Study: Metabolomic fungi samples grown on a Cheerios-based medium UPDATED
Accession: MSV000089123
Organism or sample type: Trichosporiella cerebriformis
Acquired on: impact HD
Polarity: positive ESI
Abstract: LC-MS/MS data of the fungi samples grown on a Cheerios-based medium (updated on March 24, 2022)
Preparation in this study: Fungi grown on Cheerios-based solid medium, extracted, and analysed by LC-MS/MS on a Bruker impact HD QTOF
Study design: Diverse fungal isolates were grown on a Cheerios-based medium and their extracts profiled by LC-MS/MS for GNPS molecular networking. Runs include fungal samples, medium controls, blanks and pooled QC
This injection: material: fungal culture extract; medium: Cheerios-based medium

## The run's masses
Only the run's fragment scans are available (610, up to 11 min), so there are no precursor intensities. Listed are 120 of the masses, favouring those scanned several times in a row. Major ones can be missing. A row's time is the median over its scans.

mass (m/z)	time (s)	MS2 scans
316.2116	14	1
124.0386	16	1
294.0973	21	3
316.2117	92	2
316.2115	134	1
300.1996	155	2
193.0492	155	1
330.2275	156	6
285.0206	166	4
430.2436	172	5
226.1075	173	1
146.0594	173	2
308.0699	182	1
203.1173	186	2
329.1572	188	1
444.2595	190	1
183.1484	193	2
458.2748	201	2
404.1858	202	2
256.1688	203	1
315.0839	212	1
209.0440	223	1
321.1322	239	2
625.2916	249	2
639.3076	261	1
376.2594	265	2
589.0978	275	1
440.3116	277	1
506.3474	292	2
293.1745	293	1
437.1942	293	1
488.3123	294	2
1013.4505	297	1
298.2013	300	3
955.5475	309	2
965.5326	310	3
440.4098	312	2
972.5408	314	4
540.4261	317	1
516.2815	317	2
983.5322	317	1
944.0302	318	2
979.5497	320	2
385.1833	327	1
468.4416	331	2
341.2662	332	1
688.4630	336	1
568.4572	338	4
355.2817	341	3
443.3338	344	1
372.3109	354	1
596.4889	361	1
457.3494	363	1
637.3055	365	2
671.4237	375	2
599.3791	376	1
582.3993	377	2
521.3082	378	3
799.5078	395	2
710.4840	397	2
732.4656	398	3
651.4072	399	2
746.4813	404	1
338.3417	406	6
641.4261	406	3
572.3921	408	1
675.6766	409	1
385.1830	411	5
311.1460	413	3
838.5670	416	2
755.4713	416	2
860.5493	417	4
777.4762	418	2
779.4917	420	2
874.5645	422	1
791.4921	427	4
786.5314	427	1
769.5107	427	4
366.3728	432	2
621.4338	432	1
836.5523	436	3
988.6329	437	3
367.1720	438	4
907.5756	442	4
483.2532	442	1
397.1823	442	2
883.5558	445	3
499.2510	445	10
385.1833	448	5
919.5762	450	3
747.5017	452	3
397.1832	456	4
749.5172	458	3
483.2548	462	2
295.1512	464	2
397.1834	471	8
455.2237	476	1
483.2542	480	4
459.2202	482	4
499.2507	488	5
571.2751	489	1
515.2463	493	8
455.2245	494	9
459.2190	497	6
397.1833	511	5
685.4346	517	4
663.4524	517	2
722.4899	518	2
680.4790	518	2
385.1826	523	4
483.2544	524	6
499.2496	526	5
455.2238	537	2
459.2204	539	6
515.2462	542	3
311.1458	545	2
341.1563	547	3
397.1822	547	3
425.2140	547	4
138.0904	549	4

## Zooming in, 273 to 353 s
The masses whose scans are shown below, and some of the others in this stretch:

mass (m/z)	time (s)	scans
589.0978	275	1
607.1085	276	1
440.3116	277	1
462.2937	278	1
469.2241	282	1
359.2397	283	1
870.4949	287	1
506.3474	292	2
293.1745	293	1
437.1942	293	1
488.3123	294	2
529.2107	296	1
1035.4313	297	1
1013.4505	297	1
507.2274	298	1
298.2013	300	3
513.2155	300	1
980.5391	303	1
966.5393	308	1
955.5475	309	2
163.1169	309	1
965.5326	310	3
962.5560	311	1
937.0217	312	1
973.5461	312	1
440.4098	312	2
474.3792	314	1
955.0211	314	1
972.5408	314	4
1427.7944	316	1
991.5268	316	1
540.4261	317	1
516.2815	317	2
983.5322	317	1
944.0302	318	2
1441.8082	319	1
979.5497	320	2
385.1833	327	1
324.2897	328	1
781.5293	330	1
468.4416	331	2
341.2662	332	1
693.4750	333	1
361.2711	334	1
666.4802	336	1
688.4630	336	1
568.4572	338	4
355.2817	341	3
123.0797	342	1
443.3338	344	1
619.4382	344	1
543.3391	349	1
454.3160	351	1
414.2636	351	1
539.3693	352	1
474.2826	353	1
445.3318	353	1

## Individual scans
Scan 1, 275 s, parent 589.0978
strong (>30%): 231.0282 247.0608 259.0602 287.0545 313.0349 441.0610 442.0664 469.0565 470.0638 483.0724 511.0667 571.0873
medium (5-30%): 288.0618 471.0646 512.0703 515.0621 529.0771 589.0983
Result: The ion is C30H21O13+.
Fragment ions: m/z 231.0282 C12H7O5+ | m/z 259.0602 C14H11O5+ | m/z 287.0545 C15H11O6+ | m/z 288.0618 C15H12O6+• | m/z 313.0349 C16H9O7+ | m/z 441.0610 C25H13O8+ | m/z 442.0664 C25H14O8+• | m/z 470.0638 C26H14O9+• | m/z 511.0667 C28H15O10+ (loss of C2H6O3) | m/z 529.0771 C28H17O11+ (loss of C2H4O2) | m/z 571.0873 C30H19O12+ (loss of H2O) | m/z 589.0983 precursor

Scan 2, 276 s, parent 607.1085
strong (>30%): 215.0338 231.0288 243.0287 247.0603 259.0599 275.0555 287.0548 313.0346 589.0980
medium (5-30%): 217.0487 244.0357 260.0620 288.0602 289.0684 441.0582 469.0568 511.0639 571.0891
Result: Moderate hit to Xanthoepocin 130120, COC12OC1(C13OC1(OC)C(=O)c1cc4cc(C)oc(=O)c4c(O)c1C3O)C(O)c1c(cc3cc(C)oc(=O)c3c1O)C2=O; C30H22O14 as [M+H]+. The formula is firmer than the structure.
Fragment ions: m/z 215.0338 C12H7O4+ | m/z 217.0487 C12H9O4+ | m/z 231.0288 C12H7O5+ | m/z 243.0287 C13H7O5+ | m/z 244.0357 C13H8O5+• | m/z 247.0603 C13H11O5+ | m/z 259.0599 C14H11O5+ | m/z 275.0555 C14H11O6+ | m/z 287.0548 C15H11O6+ | m/z 313.0346 C16H9O7+ | m/z 441.0582 C25H13O8+ | m/z 469.0568 C19H17O14+ | m/z 511.0639 C28H15O10+ | m/z 589.0980 C30H21O13+ (loss of H2O)

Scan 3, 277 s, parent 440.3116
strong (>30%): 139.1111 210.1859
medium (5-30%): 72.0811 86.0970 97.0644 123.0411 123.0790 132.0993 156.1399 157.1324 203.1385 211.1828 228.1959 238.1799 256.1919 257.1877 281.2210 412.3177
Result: Ion C23H42N3O5+, likely [M+H]+ of C23H41N3O5; structure open.

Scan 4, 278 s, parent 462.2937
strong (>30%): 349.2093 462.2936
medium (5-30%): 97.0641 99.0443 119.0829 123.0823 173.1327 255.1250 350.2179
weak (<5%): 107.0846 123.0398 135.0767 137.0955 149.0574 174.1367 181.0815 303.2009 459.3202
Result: Appears at about the same time as scan 3, and together they fit one molecule, C23H41N3O5, as [M+H]+ there and [M+Na]+ here. The ion is then C23H41N3NaO5+.
Fragment ions: m/z 97.0641 C6H9O+ | m/z 99.0443 C5H7O2+ | m/z 107.0846 C8H11+ | m/z 137.0955 C9H13O+ | m/z 149.0574 C7H10NaO2+ | m/z 173.1327 C13H17+ | m/z 303.2009 C16H28N2NaO2+ | m/z 462.2936 precursor
Possible structures for C23H41N3O5 [M+Na]+ (probability): CCC(C)C1NC(=O)C(C(C)C)NC(=O)CCCCCCCC(=O)NCCCOC1=O: 0.22 | CCC(C)C1NC(=O)C(C(C)C)NC(=O)CCCCCCCC(=O)NC(C)COC1=O: 0.16 | Beauveriolide VI, CCCCC(C)C1CC(=O)NC(C(C)C)C(=O)NC(C)C(=O)NC(CC(C)C)C(=O)O1: 0.16 | Beauveriolide V, CCCCC(C)C1CC(=O)NC(C(C)C)C(=O)NC(C)C(=O)NC(C(C)CC)C(=O)O1: 0.10 | none of these: 0.36

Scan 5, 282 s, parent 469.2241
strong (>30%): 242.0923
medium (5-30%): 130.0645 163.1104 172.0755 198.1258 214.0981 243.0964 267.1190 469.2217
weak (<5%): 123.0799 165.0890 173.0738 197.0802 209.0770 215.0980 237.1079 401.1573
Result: Ion C28H29N4O3+, likely [M+H]+ of C28H28N4O3; structure open. Class: Indoles and derivatives.
Fragment ions: m/z 130.0645 C9H8N+ | m/z 163.1104 C11H15O+ | m/z 172.0755 C11H10NO+ | m/z 197.0802 C11H9N4+ | m/z 198.1258 C14H16N+ | m/z 214.0981 C14H14O2+• | m/z 242.0923 C13H12N3O2+ | m/z 401.1573 C23H21N4O3+ (loss of C5H8) | m/z 469.2217 precursor
Possible structures for C28H28N4O3 [M+H]+ (probability): 5-N-Acetylardeemin, C=CC(C)(C)C12CC3c4nc5ccccc5c(=O)n4C(C)C(=O)N3C1N(C(C)=O)c1ccccc12: 0.49 | none of these: 0.51

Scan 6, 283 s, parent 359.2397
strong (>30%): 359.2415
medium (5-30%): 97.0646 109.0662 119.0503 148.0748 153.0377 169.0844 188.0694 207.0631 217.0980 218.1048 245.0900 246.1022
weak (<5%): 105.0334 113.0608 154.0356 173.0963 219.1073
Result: Formula: undetermined. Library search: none.

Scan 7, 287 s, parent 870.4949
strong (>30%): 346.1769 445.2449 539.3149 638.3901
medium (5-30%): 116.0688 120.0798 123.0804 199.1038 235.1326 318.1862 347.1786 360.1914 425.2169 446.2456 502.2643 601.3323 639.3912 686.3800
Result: Fragments with one fitting formula: 120.0798 C8H10N+. Formula: undetermined. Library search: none.

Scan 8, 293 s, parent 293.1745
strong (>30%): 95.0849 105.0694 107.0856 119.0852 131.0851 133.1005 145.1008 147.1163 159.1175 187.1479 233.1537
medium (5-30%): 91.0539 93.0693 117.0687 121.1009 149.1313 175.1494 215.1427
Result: The ion is C17H25O4+.
Fragment ions: m/z 91.0539 C7H7+ | m/z 93.0693 C7H9+ | m/z 95.0849 C7H11+ | m/z 105.0694 C8H9+ | m/z 107.0856 C8H11+ | m/z 117.0687 C9H9+ | m/z 119.0852 C9H11+ | m/z 121.1009 C9H13+ | m/z 131.0851 C10H11+ | m/z 133.1005 C10H13+ | m/z 145.1008 C11H13+ | m/z 147.1163 C11H15+ | m/z 149.1313 C11H17+ | m/z 187.1479 C14H19+ | m/z 215.1427 C15H19O+ (loss of C2H6O3) | m/z 233.1537 C15H21O2+ (loss of C2H4O2)

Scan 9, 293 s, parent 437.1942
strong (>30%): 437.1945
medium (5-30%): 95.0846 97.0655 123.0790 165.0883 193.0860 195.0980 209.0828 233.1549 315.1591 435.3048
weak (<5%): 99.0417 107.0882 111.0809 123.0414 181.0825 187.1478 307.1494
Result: Fragments with one fitting formula: 111.0809 C7H11O+, 95.0846 C7H11+. Formula: undetermined. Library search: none.

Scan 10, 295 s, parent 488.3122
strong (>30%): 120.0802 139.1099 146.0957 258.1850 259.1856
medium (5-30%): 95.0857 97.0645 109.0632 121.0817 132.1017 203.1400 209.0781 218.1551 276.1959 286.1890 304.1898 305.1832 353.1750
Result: Ion C27H42N3O5+, likely [M+H]+ of C27H41N3O5; structure open.
Fragment ions: m/z 95.0857 C7H11+ | m/z 97.0645 C6H9O+ | m/z 120.0802 C8H10N+ | m/z 132.1017 C6H14NO2+ | m/z 146.0957 C10H12N+ | m/z 203.1400 C12H17N3+• | m/z 209.0781 C9H11N3O3+• | m/z 258.1850 C17H24NO+ | m/z 276.1959 C17H26NO2+ | m/z 286.1890 C17H24N3O+ | m/z 304.1898 C18H26NO3+ | m/z 305.1832 C17H25N2O3+
Possible structures for C27H41N3O5 [M+H]+ (probability): Beauveriolide III, CCCCC(C)C1CC(O)=NC(Cc2ccccc2)C(O)=NC(C)C(O)=NC(C(C)CC)C(=O)O1: 0.23 | Beauverolide I, CCCCC(C)C1CC(=O)NC(Cc2ccccc2)C(=O)NC(C)C(=O)NC(CC(C)C)C(=O)O1: 0.13 | none of these: 0.64

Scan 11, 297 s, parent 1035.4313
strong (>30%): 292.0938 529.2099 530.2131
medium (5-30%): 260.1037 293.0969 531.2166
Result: The ion is C64H60N4NaO8+. Some main peaks are unassigned, so the spectrum may be mixed.

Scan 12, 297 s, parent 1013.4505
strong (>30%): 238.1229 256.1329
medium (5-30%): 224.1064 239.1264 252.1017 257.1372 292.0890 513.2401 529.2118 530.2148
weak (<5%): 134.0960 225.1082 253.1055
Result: The ion is C64H61N4O8+.
Fragment ions: m/z 134.0960 C9H12N+ | m/z 224.1064 C15H14NO+ | m/z 238.1229 C16H16NO+ | m/z 252.1017 C16H14NO2+ | m/z 256.1329 C16H18NO2+ | m/z 513.2401 C36H33O3+

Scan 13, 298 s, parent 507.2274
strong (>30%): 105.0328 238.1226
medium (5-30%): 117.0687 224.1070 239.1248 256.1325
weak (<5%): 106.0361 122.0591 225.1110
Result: Level 2: Asperphenamate | C32H30N2O4 | [M+H]+ | O=C(NC(COC(=O)C(Cc1ccccc1)NC(=O)c1ccccc1)Cc1ccccc1)c1ccccc1.
Fragment ions: m/z 105.0328 C7H5O+ benzoyl | m/z 117.0687 C9H9+ | m/z 122.0591 C7H8NO+ from *NC(=O)c1ccccc1 | m/z 224.1070 C15H14NO+ from *C(Cc1ccccc1)NC(=O)c1ccccc1 | m/z 238.1226 C16H16NO+ from *CC(Cc1ccccc1)NC(=O)c1ccccc1 | m/z 256.1325 C16H18NO2+

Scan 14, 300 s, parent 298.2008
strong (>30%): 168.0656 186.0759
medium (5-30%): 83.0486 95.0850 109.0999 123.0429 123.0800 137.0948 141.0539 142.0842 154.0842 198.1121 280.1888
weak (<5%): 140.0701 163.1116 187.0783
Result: Ion C16H28NO4+, likely [M+H]+ of C16H27NO4; structure open.
Fragment ions: m/z 83.0486 C5H7O+ | m/z 95.0850 C7H11+ | m/z 109.0999 C8H13+ | m/z 137.0948 C9H13O+ | m/z 140.0701 C7H10NO2+ | m/z 141.0539 C7H9O3+ | m/z 163.1116 C11H15O+ | m/z 168.0656 C8H10NO3+ | m/z 186.0759 C8H12NO4+ | m/z 198.1121 C10H16NO3+ | m/z 280.1888 C16H26NO3+ (loss of H2O)

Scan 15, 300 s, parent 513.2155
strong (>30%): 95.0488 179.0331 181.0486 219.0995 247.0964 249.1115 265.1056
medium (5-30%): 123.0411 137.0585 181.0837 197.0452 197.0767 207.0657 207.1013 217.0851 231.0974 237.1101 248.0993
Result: The ion is C28H33O9+.
Fragment ions: m/z 95.0488 C6H7O+ | m/z 179.0331 C9H7O4+ | m/z 181.0486 C9H9O4+ | m/z 207.1013 C12H15O3+ | m/z 217.0851 C13H13O3+ | m/z 219.0995 C13H15O3+ | m/z 237.1101 C13H17O4+ | m/z 247.0964 C14H15O4+ | m/z 249.1115 C14H17O4+ | m/z 265.1056 C14H17O5+
Possible structures for C28H32O9 [M+H]+ (probability): Bisvertinolone, CC=CC=CC(=O)C1=C(O)C2(C)C3C(C(=O)C=CC=CC)=C(O)C(C)=C(O)C3(C)OC2(O)C(C)(O)C1=O: 0.29 | none of these: 0.71

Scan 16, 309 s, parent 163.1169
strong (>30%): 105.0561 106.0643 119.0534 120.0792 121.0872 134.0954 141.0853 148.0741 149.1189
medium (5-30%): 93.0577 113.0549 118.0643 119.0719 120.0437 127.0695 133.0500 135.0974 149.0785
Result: Formula: undetermined. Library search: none.

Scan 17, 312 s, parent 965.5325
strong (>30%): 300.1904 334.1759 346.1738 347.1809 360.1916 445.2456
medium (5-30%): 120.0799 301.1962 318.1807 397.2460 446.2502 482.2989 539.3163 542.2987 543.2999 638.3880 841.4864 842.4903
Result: Fragments with one fitting formula: 120.0799 C8H10N+. Formula: undetermined. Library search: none.

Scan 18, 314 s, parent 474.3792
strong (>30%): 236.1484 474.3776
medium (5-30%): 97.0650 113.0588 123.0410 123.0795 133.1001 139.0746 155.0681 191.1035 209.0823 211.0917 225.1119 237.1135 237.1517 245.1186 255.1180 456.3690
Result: Tentative composition C26H52NO6+.
Fragment ions: m/z 97.0650 C6H9O+ | m/z 113.0588 C6H9O2+ | m/z 133.1001 C10H13+ | m/z 139.0746 C8H11O2+ | m/z 225.1119 C12H17O4+ | m/z 236.1484 C10H22NO5+ | m/z 456.3690 C26H50NO5+ (loss of H2O) | m/z 474.3776 precursor

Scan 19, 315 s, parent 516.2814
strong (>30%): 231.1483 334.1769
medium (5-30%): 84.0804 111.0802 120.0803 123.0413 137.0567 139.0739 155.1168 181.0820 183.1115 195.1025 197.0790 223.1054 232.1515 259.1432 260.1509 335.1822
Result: Ion C26H38N5O6+, likely [M+H]+ of C26H37N5O6; structure open.
Fragment ions: m/z 84.0804 C5H10N+ | m/z 111.0802 C7H11O+ | m/z 120.0803 C8H10N+ | m/z 139.0739 C8H11O2+ | m/z 155.1168 C8H15N2O+ | m/z 183.1115 C9H15N2O2+ | m/z 197.0790 C10H13O4+ | m/z 231.1483 C14H19N2O+ | m/z 259.1432 C15H19N2O2+

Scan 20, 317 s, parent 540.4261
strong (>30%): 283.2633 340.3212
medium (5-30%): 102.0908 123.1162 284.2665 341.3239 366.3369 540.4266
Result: Ion C31H58NO6+, likely [M+H]+ of C31H57NO6; structure open. Class: Fatty Acyls.
Fragment ions: m/z 102.0908 C5H12NO+ | m/z 123.1162 C9H15+ | m/z 283.2633 C18H35O2+ | m/z 340.3212 C21H42NO2+ | m/z 366.3369 C23H44NO2+ | m/z 540.4266 precursor
Possible structures for C31H57NO6 [M+H]+ (probability): CCCCCCCCCCCCCCCC(=O)OCCN1C(C)(C)CC(OC(=O)CCC(=O)O)CC1(C)C (in silico): 0.23 | none of these: 0.77

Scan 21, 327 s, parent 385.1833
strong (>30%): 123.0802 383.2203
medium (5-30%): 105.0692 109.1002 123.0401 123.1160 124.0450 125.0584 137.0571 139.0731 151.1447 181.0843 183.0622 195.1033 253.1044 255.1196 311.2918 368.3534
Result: Tentative composition C19H29O8+. This scan alone may not settle the call. Some main peaks are unassigned, so the spectrum may be mixed.

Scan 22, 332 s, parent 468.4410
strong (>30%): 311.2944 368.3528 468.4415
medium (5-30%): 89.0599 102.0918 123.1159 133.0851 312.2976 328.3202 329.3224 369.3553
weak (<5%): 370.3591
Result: Tentatively CCCCCCCCCCCCCCCCCC(=O)OCCN1C(C)(C)CC(O)CC1(C)C or a related isomer (C29H57NO3, [M+H]+). Class: Fatty Acyls.
Fragment ions: m/z 102.0918 C5H12NO+ | m/z 123.1159 C9H15+ | m/z 311.2944 C20H39O2+ | m/z 328.3202 C20H42NO2+ | m/z 368.3528 C23H46NO2+ | m/z 468.4415 precursor

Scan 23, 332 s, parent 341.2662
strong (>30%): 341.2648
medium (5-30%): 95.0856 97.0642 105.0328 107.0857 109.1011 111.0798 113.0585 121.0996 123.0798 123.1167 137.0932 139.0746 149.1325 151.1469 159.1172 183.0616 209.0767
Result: Tentative composition C20H37O4+. This scan alone may not settle the call.
Fragment ions: m/z 95.0856 C7H11+ | m/z 97.0642 C6H9O+ | m/z 105.0328 C7H5O+ | m/z 107.0857 C8H11+ | m/z 109.1011 C8H13+ | m/z 111.0798 C7H11O+ | m/z 113.0585 C6H9O2+ | m/z 121.0996 C9H13+ | m/z 123.1167 C9H15+ | m/z 139.0746 C8H11O2+ | m/z 149.1325 C11H17+ | m/z 151.1469 C11H19+ | m/z 341.2648 precursor

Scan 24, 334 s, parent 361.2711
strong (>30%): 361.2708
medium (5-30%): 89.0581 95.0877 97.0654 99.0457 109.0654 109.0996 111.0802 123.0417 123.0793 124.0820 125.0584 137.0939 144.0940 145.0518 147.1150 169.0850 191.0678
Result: Tentatively 2-methoxyethyl (9Z,12Z)-octadeca-9,12-dienoate, CCCCCC=CCC=CCCCCCCCC(=O)OCCOC or a related isomer (C21H38O3, [M+Na]+).
Fragment ions: m/z 97.0654 C6H9O+ | m/z 109.0996 C8H13+ | m/z 111.0802 C7H11O+ | m/z 125.0584 C7H9O2+ | m/z 137.0939 C7H14NaO+ | m/z 147.1150 C11H15+ | m/z 169.0850 C9H13O3+ | m/z 191.0678 C9H12NaO3+ | m/z 361.2708 precursor

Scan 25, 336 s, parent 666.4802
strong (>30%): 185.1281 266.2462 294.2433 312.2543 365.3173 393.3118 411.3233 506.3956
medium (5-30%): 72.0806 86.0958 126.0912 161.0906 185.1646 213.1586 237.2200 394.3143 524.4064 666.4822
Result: Ion C35H64N5O7+, likely [M+H]+ of C35H63N5O7; structure open.
Fragment ions: m/z 72.0806 C4H10N+ | m/z 86.0958 C5H12N+ | m/z 126.0912 C7H12NO+ | m/z 161.0906 C6H13N2O3+ | m/z 185.1281 C9H17N2O2+ | m/z 185.1646 C10H21N2O+ | m/z 213.1586 C11H21N2O2+ | m/z 237.2200 C16H29O+ | m/z 266.2462 C17H32NO+ | m/z 294.2433 C18H32NO2+ | m/z 312.2543 C21H32N2+• | m/z 365.3173 C27H41+ | m/z 393.3118 C23H41N2O3+ | m/z 411.3233 C28H43O2+ | m/z 666.4822 precursor
Possible structures for C35H63N5O7 [M+H]+ (probability): CC(C)CCCCC(C)(C)CCCC1CC(=O)NCC(=O)NC(C(C)C)C(=O)NC(CC(C)C)C(=O)NC(C)C(=O)NC(C)C(=O)O1: 0.15 | CCCCCCCC(C)CC(C)C1OC(=O)C(C)NC(=O)C(C)NC(=O)C(CC(C)C)NC(=O)C(C(C)C)NC(=O)CNC(=O)C1C (in silico): 0.07 | none of these: 0.78

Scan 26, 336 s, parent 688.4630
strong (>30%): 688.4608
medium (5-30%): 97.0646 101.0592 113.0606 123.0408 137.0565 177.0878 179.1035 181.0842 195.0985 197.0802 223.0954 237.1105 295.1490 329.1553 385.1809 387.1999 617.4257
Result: Elutes with scan 25, and together they fit one molecule, C35H63N5O7, as [M+H]+ there and [M+Na]+ here. The ion is then C35H63N5NaO7+.
Fragment ions: m/z 97.0646 C6H9O+ | m/z 101.0592 C5H9O2+ | m/z 177.0878 C9H14NaO2+ | m/z 179.1035 C9H16NaO2+ | m/z 195.0985 C9H16NaO3+ | m/z 385.1809 C18H26N4NaO4+ | m/z 387.1999 C18H28N4NaO4+ | m/z 688.4608 precursor

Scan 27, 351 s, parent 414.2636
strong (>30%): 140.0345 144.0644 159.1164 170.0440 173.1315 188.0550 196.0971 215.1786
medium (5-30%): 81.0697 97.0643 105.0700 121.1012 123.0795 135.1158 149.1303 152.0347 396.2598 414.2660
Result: Ion C25H36NO4+, likely [M+H]+ of C25H35NO4; structure open.
Fragment ions: m/z 81.0697 C6H9+ | m/z 97.0643 C6H9O+ | m/z 105.0700 C8H9+ | m/z 121.1012 C9H13+ | m/z 135.1158 C10H15+ | m/z 140.0345 C6H6NO3+ | m/z 144.0644 C6H10NO3+ | m/z 159.1164 C12H15+ | m/z 170.0440 C7H8NO4+ | m/z 173.1315 C13H17+ | m/z 196.0971 C10H14NO3+ | m/z 215.1786 C16H23+ | m/z 414.2660 precursor
Possible structures for C25H35NO4 [M+H]+ (probability): Phomasetin, CC=CC=CC1C(C)=CC2CC(C)CCC2C1(C)C(O)=C1C(=O)C(CO)N(C)C1=O: 0.48 | Coniosetin, CC=CC=CC1C(C)=CC2CC(C)CCC2C1(C)C(O)=C1C(=O)C(C(C)O)N=C1O: 0.16 | none of these: 0.36

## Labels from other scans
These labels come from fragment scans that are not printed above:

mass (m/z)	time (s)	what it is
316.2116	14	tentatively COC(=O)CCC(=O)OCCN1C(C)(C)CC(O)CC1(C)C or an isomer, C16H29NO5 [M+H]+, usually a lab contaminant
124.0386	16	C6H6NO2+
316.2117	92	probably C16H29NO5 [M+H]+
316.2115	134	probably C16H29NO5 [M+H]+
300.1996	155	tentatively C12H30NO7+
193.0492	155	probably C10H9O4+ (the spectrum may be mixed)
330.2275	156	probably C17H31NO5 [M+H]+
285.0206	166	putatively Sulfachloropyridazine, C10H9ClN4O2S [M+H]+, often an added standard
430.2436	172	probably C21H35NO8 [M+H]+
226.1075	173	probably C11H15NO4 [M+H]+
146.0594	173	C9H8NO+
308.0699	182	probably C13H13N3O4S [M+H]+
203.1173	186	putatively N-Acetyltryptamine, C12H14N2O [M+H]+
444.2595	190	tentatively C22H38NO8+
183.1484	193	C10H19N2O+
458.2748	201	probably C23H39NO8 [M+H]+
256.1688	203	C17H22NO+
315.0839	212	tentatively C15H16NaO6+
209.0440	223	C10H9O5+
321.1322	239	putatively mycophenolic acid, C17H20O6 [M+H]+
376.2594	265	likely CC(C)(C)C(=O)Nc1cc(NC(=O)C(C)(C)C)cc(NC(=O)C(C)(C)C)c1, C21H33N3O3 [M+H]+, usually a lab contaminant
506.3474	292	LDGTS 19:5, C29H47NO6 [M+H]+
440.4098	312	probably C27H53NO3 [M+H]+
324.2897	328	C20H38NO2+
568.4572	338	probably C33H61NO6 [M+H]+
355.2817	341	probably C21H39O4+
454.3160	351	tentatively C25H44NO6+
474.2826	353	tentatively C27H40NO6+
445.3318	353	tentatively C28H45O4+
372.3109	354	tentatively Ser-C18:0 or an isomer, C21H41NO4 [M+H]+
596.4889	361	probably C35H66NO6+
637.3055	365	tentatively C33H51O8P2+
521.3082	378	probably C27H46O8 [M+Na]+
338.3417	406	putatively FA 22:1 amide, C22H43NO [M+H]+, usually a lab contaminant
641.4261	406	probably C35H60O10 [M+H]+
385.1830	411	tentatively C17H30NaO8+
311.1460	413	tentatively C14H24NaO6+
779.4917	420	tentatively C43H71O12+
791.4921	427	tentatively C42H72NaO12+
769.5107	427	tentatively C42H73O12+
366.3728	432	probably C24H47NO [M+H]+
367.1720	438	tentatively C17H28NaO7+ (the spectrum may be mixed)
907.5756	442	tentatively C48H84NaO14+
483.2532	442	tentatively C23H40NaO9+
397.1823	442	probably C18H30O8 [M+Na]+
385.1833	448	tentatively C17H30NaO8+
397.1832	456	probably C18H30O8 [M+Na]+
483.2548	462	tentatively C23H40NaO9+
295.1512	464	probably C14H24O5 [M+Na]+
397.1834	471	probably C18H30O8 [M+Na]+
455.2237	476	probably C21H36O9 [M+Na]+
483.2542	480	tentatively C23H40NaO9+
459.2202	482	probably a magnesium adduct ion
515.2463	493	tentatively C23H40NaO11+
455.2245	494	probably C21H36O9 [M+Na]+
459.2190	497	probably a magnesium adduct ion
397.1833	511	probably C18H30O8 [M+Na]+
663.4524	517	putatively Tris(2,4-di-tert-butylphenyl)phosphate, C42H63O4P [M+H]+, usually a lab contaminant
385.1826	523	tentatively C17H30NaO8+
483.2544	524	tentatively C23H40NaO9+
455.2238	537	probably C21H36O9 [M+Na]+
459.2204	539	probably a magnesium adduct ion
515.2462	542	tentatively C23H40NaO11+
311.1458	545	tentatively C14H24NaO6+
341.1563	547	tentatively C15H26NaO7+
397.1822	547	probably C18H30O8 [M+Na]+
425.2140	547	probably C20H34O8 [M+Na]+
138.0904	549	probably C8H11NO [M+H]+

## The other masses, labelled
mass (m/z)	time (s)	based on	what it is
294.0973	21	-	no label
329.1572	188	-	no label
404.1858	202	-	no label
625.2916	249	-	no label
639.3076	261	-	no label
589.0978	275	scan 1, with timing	probably [M+H-H2O]+ of the molecule that gives 607.1085 (tentatively Xanthoepocin 130120 or an isomer)
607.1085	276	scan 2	tentatively Xanthoepocin 130120 or an isomer, C30H22O14 [M+H]+
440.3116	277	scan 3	probably C23H41N3O5 [M+H]+
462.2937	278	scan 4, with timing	probably [M+Na]+ of the molecule that gives 440.3116 (C23H41N3O5)
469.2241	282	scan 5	probably C28H28N4O3 [M+H]+
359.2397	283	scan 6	no label
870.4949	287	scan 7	no label
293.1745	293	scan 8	C17H25O4+
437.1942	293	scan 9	no label
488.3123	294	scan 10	probably C27H41N3O5 [M+H]+
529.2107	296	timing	probably [M+Na]+ of the molecule that gives 507.2274 (putatively Asperphenamate)
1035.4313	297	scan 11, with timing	probably [2M+Na]+ of the molecule that gives 507.2274 (putatively Asperphenamate)
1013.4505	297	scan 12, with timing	probably [2M+H]+ of the molecule that gives 507.2274 (putatively Asperphenamate)
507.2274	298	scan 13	putatively Asperphenamate, C32H30N2O4 [M+H]+
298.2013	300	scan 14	probably C16H27NO4 [M+H]+
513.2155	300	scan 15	C28H33O9+
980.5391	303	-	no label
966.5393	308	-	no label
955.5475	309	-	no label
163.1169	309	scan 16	no label
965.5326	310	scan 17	no label
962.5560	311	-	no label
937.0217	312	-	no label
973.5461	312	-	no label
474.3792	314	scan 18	tentatively C26H52NO6+
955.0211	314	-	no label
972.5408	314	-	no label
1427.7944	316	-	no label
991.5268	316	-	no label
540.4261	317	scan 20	probably C31H57NO6 [M+H]+
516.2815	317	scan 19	probably C26H37N5O6 [M+H]+
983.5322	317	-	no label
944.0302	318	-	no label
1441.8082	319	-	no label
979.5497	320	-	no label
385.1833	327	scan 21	tentatively C19H29O8+ (the spectrum may be mixed)
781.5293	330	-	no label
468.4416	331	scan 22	tentatively CCCCCCCCCCCCCCCCCC(=O)OCCN1C(C)(C)CC(O)CC1(C)C or an isomer, C29H57NO3 [M+H]+, usually a lab contaminant
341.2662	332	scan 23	tentatively C20H37O4+
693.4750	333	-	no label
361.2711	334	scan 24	tentatively 2-methoxyethyl (9Z,12Z)-octadeca-9,12-dienoate or an isomer, C21H38O3 [M+Na]+
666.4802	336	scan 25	probably C35H63N5O7 [M+H]+
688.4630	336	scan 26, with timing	probably [M+Na]+ of the molecule that gives 666.4802 (C35H63N5O7)
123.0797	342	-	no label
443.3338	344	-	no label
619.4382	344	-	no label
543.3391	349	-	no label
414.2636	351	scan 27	probably C25H35NO4 [M+H]+
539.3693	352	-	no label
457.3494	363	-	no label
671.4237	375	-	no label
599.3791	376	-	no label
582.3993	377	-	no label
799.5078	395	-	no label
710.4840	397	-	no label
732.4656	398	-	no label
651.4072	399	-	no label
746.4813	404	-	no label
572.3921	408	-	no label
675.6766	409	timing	probably [2M+H]+ of the molecule that gives 338.3417 (putatively FA 22:1 amide), usually a lab contaminant
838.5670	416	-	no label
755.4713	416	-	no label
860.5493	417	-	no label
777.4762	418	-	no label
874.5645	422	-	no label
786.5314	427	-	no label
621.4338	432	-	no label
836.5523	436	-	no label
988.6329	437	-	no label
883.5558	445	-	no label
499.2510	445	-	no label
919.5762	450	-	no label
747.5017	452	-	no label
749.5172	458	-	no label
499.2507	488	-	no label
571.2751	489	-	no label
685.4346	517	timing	probably [M+Na]+ of the molecule that gives 663.4524 (putatively Tris(2,4-di-tert-butylphenyl)phosphate), usually a lab contaminant
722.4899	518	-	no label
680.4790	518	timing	probably [M+NH4]+ of the molecule that gives 663.4524 (putatively Tris(2,4-di-tert-butylphenyl)phosphate), usually a lab contaminant
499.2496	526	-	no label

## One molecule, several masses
- At 276 s, 2 masses probably come from one molecule, tentatively Xanthoepocin 130120 or an isomer (C30H22O14): 607.1085 [M+H]+ and 589.0978 [M+H-H2O]+.
- At 277 s, 2 masses probably come from one molecule, C23H41N3O5: 440.3116 [M+H]+ and 462.2937 [M+Na]+.
- At 298 s, 4 masses probably come from one molecule, putatively Asperphenamate (C32H30N2O4): 507.2274 [M+H]+, 529.2107 [M+Na]+, 1013.4505 [2M+H]+ and 1035.4313 [2M+Na]+.
- At 336 s, 2 masses probably come from one molecule, C35H63N5O7: 666.4802 [M+H]+ and 688.4630 [M+Na]+.
- At 406 s, 2 masses probably come from one molecule, putatively FA 22:1 amide (C22H43NO), usually a lab contaminant: 338.3417 [M+H]+ and 675.6766 [2M+H]+.
- At 517 s, 3 masses probably come from one molecule, putatively Tris(2,4-di-tert-butylphenyl)phosphate (C42H63O4P), usually a lab contaminant: 663.4524 [M+H]+, 685.4346 [M+Na]+ and 680.4790 [M+NH4]+.